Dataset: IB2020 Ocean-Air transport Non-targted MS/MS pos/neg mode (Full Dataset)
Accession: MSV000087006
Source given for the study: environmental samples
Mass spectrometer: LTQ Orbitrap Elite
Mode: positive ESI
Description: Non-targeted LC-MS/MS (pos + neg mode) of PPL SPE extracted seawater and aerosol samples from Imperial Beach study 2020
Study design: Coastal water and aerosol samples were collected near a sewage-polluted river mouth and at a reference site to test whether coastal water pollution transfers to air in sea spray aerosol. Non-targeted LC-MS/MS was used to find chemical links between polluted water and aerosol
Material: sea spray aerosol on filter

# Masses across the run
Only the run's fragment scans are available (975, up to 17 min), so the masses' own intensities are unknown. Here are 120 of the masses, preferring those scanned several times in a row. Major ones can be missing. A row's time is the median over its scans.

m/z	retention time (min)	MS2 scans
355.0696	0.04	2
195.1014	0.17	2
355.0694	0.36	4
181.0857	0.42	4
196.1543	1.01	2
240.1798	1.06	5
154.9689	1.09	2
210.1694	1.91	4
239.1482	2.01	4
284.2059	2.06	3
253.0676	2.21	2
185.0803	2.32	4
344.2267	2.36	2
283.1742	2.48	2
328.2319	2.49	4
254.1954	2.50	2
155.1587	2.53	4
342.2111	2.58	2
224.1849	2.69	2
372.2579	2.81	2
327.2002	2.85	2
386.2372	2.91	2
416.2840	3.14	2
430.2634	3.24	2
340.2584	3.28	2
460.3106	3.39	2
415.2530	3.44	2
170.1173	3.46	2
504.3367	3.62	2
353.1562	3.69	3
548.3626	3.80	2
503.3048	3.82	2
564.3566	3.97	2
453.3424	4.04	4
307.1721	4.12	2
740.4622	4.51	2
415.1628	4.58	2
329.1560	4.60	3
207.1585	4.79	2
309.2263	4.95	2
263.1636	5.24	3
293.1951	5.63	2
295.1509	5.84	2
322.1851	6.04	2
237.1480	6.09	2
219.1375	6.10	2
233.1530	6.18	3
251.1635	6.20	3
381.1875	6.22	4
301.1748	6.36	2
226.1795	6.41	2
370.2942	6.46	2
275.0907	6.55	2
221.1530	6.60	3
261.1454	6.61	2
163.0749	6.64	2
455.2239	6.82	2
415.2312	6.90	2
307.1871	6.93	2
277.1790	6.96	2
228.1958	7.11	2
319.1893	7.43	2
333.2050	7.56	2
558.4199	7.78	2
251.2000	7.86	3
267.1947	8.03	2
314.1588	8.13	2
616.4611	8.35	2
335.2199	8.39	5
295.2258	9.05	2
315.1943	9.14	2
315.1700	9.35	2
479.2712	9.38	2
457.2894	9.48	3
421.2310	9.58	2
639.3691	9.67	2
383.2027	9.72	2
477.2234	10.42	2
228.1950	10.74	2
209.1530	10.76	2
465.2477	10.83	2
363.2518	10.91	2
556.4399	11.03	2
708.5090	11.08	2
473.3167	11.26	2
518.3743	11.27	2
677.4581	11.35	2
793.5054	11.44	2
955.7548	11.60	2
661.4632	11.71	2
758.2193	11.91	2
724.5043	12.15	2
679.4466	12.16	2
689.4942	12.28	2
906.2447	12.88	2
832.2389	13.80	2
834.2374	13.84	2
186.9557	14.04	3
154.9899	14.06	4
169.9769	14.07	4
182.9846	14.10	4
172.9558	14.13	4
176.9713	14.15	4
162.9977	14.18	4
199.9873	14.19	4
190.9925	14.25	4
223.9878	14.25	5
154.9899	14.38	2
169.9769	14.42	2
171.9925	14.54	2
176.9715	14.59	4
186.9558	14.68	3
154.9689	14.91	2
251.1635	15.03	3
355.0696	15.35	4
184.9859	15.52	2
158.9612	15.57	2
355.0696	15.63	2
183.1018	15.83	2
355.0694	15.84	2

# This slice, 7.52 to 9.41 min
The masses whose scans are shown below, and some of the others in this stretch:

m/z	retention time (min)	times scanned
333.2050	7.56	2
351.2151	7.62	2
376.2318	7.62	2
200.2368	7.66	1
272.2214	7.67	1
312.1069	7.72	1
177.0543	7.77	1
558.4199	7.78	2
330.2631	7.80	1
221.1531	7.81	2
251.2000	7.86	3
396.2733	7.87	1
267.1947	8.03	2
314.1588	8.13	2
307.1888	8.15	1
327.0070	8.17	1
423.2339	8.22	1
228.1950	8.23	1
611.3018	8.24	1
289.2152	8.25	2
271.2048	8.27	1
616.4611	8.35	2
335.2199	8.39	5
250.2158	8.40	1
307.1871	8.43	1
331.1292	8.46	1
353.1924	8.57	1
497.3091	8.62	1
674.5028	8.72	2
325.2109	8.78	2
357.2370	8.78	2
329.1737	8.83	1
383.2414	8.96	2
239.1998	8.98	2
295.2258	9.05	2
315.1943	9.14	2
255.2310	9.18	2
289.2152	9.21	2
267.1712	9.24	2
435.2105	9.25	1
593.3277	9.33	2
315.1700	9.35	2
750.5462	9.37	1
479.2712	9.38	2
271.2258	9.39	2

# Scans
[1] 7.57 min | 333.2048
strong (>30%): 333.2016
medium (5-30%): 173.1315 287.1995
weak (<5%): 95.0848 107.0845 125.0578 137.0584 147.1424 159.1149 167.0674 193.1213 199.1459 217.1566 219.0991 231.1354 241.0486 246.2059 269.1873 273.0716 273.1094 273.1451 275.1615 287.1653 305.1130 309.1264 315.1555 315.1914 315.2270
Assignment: Neutral losses: CH2O2 to 287.1995. Fragments with one fitting formula: 173.1315 C13H17+, 107.0845 C8H11+, 95.0848 C7H11+. No formula scored well. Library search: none.

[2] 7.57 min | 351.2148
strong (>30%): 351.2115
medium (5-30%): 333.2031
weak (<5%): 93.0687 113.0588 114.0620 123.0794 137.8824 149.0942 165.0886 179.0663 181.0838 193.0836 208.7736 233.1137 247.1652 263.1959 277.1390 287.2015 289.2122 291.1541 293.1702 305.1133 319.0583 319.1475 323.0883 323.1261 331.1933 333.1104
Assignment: Neutral losses: H2O to 333.2031. Fragments with one fitting formula: 113.0588 C6H9O2+. No formula scored well. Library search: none.

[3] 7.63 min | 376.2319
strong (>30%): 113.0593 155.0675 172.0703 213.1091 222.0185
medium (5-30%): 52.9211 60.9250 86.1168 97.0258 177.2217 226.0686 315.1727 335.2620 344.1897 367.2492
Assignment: Tentative composition C18H34NO7+. This ion alone may not settle the call.

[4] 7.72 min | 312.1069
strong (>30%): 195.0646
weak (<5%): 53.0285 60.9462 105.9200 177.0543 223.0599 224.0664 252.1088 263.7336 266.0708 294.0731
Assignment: Composition C14H18NO7+; not identified further.
Peak assignments:
177.0543 C10H9O3+
195.0646 C10H11O4+

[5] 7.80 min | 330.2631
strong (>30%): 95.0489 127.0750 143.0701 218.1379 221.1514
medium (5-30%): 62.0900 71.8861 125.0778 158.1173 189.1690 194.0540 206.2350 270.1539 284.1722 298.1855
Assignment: Composition C18H36NO4+; not identified further.
Peak assignments:
95.0489 C6H7O+
127.0750 C7H11O2+
143.0701 C7H11O3+
158.1173 C8H16NO2+
218.1379 C10H20NO4+

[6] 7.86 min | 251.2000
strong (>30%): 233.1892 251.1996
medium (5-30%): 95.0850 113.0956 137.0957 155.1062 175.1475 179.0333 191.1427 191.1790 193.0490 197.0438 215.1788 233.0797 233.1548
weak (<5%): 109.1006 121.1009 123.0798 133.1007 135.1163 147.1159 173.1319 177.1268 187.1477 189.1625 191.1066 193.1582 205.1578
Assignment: Likely formula C16H26O2 ([M+H]+, ion C16H27O2+).
Peak assignments:
95.0850 C7H11+
109.1006 C8H13+
113.0956 C7H13O+
121.1009 C9H13+
123.0798 C8H11O+
133.1007 C10H13+
135.1163 C10H15+
137.0957 C9H13O+
147.1159 C11H15+
155.1062 C9H15O2+ (loss of C7H12)
173.1319 C13H17+
175.1475 C13H19+ (loss of C3H8O2)
177.1268 C12H17O+ (loss of C4H10O)
187.1477 C14H19+
189.1625 C14H21+ (loss of C2H6O2)
191.1427 C13H19O+ (loss of C3H8O)
191.1790 C14H23+ (loss of C2H4O2)
193.1582 C13H21O+ (loss of C3H6O)
205.1578 C14H21O+ (loss of C2H6O)
215.1788 C16H23+ (loss of 2 H2O)
233.1892 C16H25O+ (loss of H2O)
251.1996 C16H27O2+ (precursor)

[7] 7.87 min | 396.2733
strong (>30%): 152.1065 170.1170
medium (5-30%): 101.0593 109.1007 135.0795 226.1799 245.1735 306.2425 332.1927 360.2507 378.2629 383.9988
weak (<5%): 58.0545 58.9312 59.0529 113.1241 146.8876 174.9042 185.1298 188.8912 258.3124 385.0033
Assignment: Likely formula C22H37NO5 ([M+H]+, ion C22H38NO5+).
Ranked candidates for C22H37NO5 [M+H]+:
Prostaglandin H2-ethanolamine, CCCCCC(O)C=CC1C2CC(OO2)C1CC=CCCCC(=O)NCCO: 34%
Prostaglandin D2 ethanolamide, CCCCCC(O)C=CC1C(=O)CC(O)C1CC=CCCCC(=O)NCCO: 21%
not listed: 45%
Peak assignments:
101.0593 C5H9O2+
109.1007 C8H13+
135.0795 C9H11O+
152.1065 C9H14NO+
170.1170 C9H16NO2+
226.1799 C13H24NO2+
245.1735 C13H25O4+
306.2425 C19H32NO2+ (loss of C3H6O3)
360.2507 C22H34NO3+ (loss of 2 H2O)
378.2629 C22H36NO4+ (loss of H2O)

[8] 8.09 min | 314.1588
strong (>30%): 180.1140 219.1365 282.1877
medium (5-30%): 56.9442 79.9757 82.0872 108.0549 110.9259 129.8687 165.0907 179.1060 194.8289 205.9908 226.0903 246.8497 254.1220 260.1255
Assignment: Fragments with one fitting formula: 165.0907 C10H13O2+, 108.0549 C5H6N3+. No formula scored well. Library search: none.

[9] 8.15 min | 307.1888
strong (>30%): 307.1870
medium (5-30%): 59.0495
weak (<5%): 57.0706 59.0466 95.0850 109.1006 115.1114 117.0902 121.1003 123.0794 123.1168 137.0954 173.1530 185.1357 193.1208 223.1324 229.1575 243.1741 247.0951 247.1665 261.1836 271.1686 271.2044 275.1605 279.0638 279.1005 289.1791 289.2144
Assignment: Neutral losses: H2O to 289.1791, CH2O2 to 261.1836, C2H4O2 to 247.1665. Fragments with one fitting formula: 173.1530 C10H21O2+, 137.0954 C9H13O+, 123.1168 C9H15+, 121.1003 C9H13+, 117.0902 C6H13O2+, 115.1114 C7H15O+, 109.1006 C8H13+, 95.0850 C7H11+. No formula scored well. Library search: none.

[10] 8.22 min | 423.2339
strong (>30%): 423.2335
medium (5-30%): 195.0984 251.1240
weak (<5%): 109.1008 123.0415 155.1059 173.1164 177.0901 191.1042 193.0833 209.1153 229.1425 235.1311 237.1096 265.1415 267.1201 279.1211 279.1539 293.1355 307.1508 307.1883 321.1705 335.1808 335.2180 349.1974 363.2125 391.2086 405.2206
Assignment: Likely formula C21H36O7 ([M+Na]+, ion C21H36NaO7+).
Peak assignments:
109.1008 C8H13+
123.0415 C5H8NaO2+
155.1059 C9H15O2+
173.1164 C9H17O3+
177.0901 C11H13O2+
191.1042 C10H16NaO2+
193.0833 C9H14NaO3+
195.0984 C9H16NaO3+
229.1425 C12H21O4+
235.1311 C14H19O3+
237.1096 C11H18NaO4+
251.1240 C12H20NaO4+
265.1415 C15H21O4+
267.1201 C12H20NaO5+
293.1355 C14H22NaO5+
307.1508 C15H24NaO5+
307.1883 C18H27O4+
335.1808 C17H28NaO5+ (loss of C4H8O2)
335.2180 C18H32NaO4+ (loss of C3H4O3)
349.1974 C18H30NaO5+ (loss of C3H6O2)
363.2125 C19H32NaO5+ (loss of C2H4O2)
391.2086 C20H32NaO6+ (loss of CH4O)
423.2335 C21H36NaO7+ (precursor)

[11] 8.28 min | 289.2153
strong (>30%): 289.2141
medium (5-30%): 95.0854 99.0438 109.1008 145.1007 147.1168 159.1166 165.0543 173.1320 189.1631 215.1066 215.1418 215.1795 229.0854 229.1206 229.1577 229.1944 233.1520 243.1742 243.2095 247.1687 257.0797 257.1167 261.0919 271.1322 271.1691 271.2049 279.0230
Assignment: Tentative composition C19H29O2+.
Peak assignments:
95.0854 C7H11+
99.0438 C5H7O2+
109.1008 C8H13+
145.1007 C11H13+
147.1168 C11H15+
159.1166 C12H15+
173.1320 C13H17+
189.1631 C14H21+
215.1418 C15H19O+ (loss of C4H10O)
215.1795 C16H23+ (loss of C3H6O2)
229.1577 C16H21O+ (loss of C3H8O)
229.1944 C17H25+ (loss of C2H4O2)
233.1520 C15H21O2+ (loss of C4H8)
243.1742 C17H23O+ (loss of C2H6O)
243.2095 C18H27+ (loss of CH2O2)
247.1687 C16H23O2+ (loss of C3H6)
271.2049 C19H27O+ (loss of H2O)
289.2141 C19H29O2+ (precursor)

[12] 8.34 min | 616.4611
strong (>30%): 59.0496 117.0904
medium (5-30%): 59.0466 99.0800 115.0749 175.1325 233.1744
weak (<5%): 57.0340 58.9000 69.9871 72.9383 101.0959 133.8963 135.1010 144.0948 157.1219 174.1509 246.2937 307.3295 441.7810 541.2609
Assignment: Tentatively PPG (10), CC(O)COC(C)COC(C)COC(C)COC(C)COC(C)COC(C)COC(C)COC(C)COC(C)CO (C30H62O11, [M+NH4]+).
Ranked candidates for C30H62O11 [M+NH4]+:
PPG (10), CC(O)COC(C)COC(C)COC(C)COC(C)COC(C)COC(C)COC(C)COC(C)COC(C)CO: 65%
CC(O)COC(C)COC(C)COC(C)COC(C)COCC(C)OCC(C)OCC(C)OCC(C)OCC(C)O: 7%
not listed: 28%
Peak assignments:
57.0340 C3H5O+
59.0496 C3H7O+
99.0800 C6H11O+
115.0749 C6H11O2+
117.0904 C6H13O2+
175.1325 C9H19O3+
233.1744 C12H25O4+

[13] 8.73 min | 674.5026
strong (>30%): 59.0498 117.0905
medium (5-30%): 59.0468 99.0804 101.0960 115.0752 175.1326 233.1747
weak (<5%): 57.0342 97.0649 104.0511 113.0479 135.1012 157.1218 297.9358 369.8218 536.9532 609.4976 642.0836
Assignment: [M+NH4]+ of C33H68O12, probably PPG (11), CC(O)COC(C)COC(C)COC(C)COC(C)COC(C)COC(C)COC(C)COC(C)COC(C)COC(C)CO.
Ranked candidates for C33H68O12 [M+NH4]+:
PPG (11), CC(O)COC(C)COC(C)COC(C)COC(C)COC(C)COC(C)COC(C)COC(C)COC(C)COC(C)CO: 88%
not listed: 12%
Peak assignments:
57.0342 C3H5O+
59.0498 C3H7O+
99.0804 C6H11O+
101.0960 C6H13O+
115.0752 C6H11O2+
117.0905 C6H13O2+
175.1326 C9H19O3+
233.1747 C12H25O4+

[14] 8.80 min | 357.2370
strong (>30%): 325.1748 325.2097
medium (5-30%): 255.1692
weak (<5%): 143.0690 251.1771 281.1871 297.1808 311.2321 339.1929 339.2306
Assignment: Tentative composition C18H33N2O5+.

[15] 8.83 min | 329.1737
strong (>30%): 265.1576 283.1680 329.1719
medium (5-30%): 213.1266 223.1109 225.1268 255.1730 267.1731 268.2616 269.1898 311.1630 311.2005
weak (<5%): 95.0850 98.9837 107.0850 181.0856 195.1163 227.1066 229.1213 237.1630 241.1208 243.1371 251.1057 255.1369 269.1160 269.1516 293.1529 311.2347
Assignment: Likely formula C20H24O4 ([M+H]+, ion C20H25O4+).
Peak assignments:
195.1163 C15H15+
213.1266 C15H17O+
223.1109 C16H15O+
225.1268 C16H17O+
227.1066 C15H15O2+
237.1630 C18H21+ (loss of C2H4O4)
241.1208 C16H17O2+ (loss of C4H8O2)
255.1730 C18H23O+ (loss of C2H2O3)
265.1576 C19H21O+ (loss of CH2O2 + H2O)
267.1731 C19H23O+ (loss of CH2O3)
283.1680 C19H23O2+ (loss of CH2O2)
311.1630 C20H23O3+ (loss of H2O)
329.1719 C20H25O4+ (precursor)

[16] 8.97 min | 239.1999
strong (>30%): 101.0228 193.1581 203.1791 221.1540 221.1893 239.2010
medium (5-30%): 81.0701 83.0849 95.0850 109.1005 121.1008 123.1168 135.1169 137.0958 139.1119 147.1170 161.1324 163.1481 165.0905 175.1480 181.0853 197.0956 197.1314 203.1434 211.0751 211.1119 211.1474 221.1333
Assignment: Likely formula C15H26O2 ([M+H]+, ion C15H27O2+).

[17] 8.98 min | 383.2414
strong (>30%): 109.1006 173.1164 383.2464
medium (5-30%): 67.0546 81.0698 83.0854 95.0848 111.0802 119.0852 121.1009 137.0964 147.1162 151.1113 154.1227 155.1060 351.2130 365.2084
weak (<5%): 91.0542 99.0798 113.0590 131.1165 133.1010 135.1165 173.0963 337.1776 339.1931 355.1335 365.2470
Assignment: Tentative composition C21H35O6+. This ion alone may not settle the call.
Peak assignments:
67.0546 C5H7+
81.0698 C6H9+
83.0854 C6H11+
95.0848 C7H11+
109.1006 C8H13+
111.0802 C7H11O+
119.0852 C9H11+
121.1009 C9H13+
137.0964 C9H13O+
147.1162 C11H15+
151.1113 C10H15O+
155.1060 C9H15O2+
173.1164 C9H17O3+

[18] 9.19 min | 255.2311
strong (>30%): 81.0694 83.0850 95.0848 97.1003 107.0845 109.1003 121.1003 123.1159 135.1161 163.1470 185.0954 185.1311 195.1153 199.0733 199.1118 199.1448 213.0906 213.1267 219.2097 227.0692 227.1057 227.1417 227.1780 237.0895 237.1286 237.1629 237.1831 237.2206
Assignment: Tentative composition C16H31O2+.

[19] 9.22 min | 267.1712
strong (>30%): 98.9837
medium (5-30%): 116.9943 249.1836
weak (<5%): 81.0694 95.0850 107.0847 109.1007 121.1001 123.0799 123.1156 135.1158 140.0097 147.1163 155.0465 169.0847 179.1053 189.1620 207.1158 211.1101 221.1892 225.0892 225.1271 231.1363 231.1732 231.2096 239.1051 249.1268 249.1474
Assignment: [M+H]+ of C12H27O4P, probably Tributyl phosphate, CCCCOP(=O)(OCCCC)OCCCC. Likely class: Organic phosphoric acids and derivatives.
Ranked candidates for C12H27O4P [M+H]+:
Tributyl phosphate, CCCCOP(=O)(OCCCC)OCCCC: 82%
not listed: 18%
Peak assignments:
98.9837 H4O4P+

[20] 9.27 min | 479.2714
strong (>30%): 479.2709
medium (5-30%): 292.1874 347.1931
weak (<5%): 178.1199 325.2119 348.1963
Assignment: Likely formula C23H40N2O7 ([M+Na]+, ion C23H40N2NaO7+).
Peak assignments:
178.1199 C9H17NNaO+
292.1874 C15H27NNaO3+
347.1931 C17H28N2NaO4+
479.2709 C23H40N2NaO7+ (precursor)

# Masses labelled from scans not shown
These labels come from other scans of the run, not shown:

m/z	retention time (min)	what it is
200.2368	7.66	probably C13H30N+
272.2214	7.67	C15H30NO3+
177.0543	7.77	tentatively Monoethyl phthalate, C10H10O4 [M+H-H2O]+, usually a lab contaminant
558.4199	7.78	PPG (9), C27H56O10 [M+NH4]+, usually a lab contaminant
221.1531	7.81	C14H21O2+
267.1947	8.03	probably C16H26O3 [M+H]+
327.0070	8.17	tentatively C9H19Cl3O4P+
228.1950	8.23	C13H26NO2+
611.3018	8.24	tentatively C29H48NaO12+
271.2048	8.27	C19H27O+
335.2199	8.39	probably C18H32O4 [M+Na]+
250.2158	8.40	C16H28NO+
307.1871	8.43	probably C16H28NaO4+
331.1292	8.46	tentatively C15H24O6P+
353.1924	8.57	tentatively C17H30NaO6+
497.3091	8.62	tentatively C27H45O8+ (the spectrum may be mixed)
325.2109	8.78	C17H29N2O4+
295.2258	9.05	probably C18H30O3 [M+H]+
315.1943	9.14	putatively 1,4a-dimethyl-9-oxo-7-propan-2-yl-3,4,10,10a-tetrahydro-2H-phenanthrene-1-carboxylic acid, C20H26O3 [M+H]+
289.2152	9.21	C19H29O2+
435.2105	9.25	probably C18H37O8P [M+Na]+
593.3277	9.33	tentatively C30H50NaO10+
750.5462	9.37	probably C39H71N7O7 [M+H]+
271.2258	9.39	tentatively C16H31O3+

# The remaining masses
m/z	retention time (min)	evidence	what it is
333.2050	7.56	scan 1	unassigned
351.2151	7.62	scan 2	unassigned
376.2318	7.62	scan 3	tentatively C18H34NO7+
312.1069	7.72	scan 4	C14H18NO7+
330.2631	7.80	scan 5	C18H36NO4+
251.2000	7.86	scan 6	probably C16H26O2 [M+H]+
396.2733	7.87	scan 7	probably C22H37NO5 [M+H]+
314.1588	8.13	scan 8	unassigned
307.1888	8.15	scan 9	unassigned
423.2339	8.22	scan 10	probably C21H36O7 [M+Na]+
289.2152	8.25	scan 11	tentatively C19H29O2+
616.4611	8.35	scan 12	tentatively PPG (10), C30H62O11 [M+NH4]+, usually a lab contaminant
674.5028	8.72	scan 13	likely PPG (11), C33H68O12 [M+NH4]+, usually a lab contaminant
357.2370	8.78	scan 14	tentatively C18H33N2O5+
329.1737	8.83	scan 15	probably C20H24O4 [M+H]+
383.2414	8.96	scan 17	tentatively C21H35O6+
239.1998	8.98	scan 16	probably C15H26O2 [M+H]+
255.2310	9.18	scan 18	tentatively C16H31O2+
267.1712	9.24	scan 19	likely Tributyl phosphate, C12H27O4P [M+H]+, usually a lab contaminant
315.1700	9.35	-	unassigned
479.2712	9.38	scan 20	probably C23H40N2O7 [M+Na]+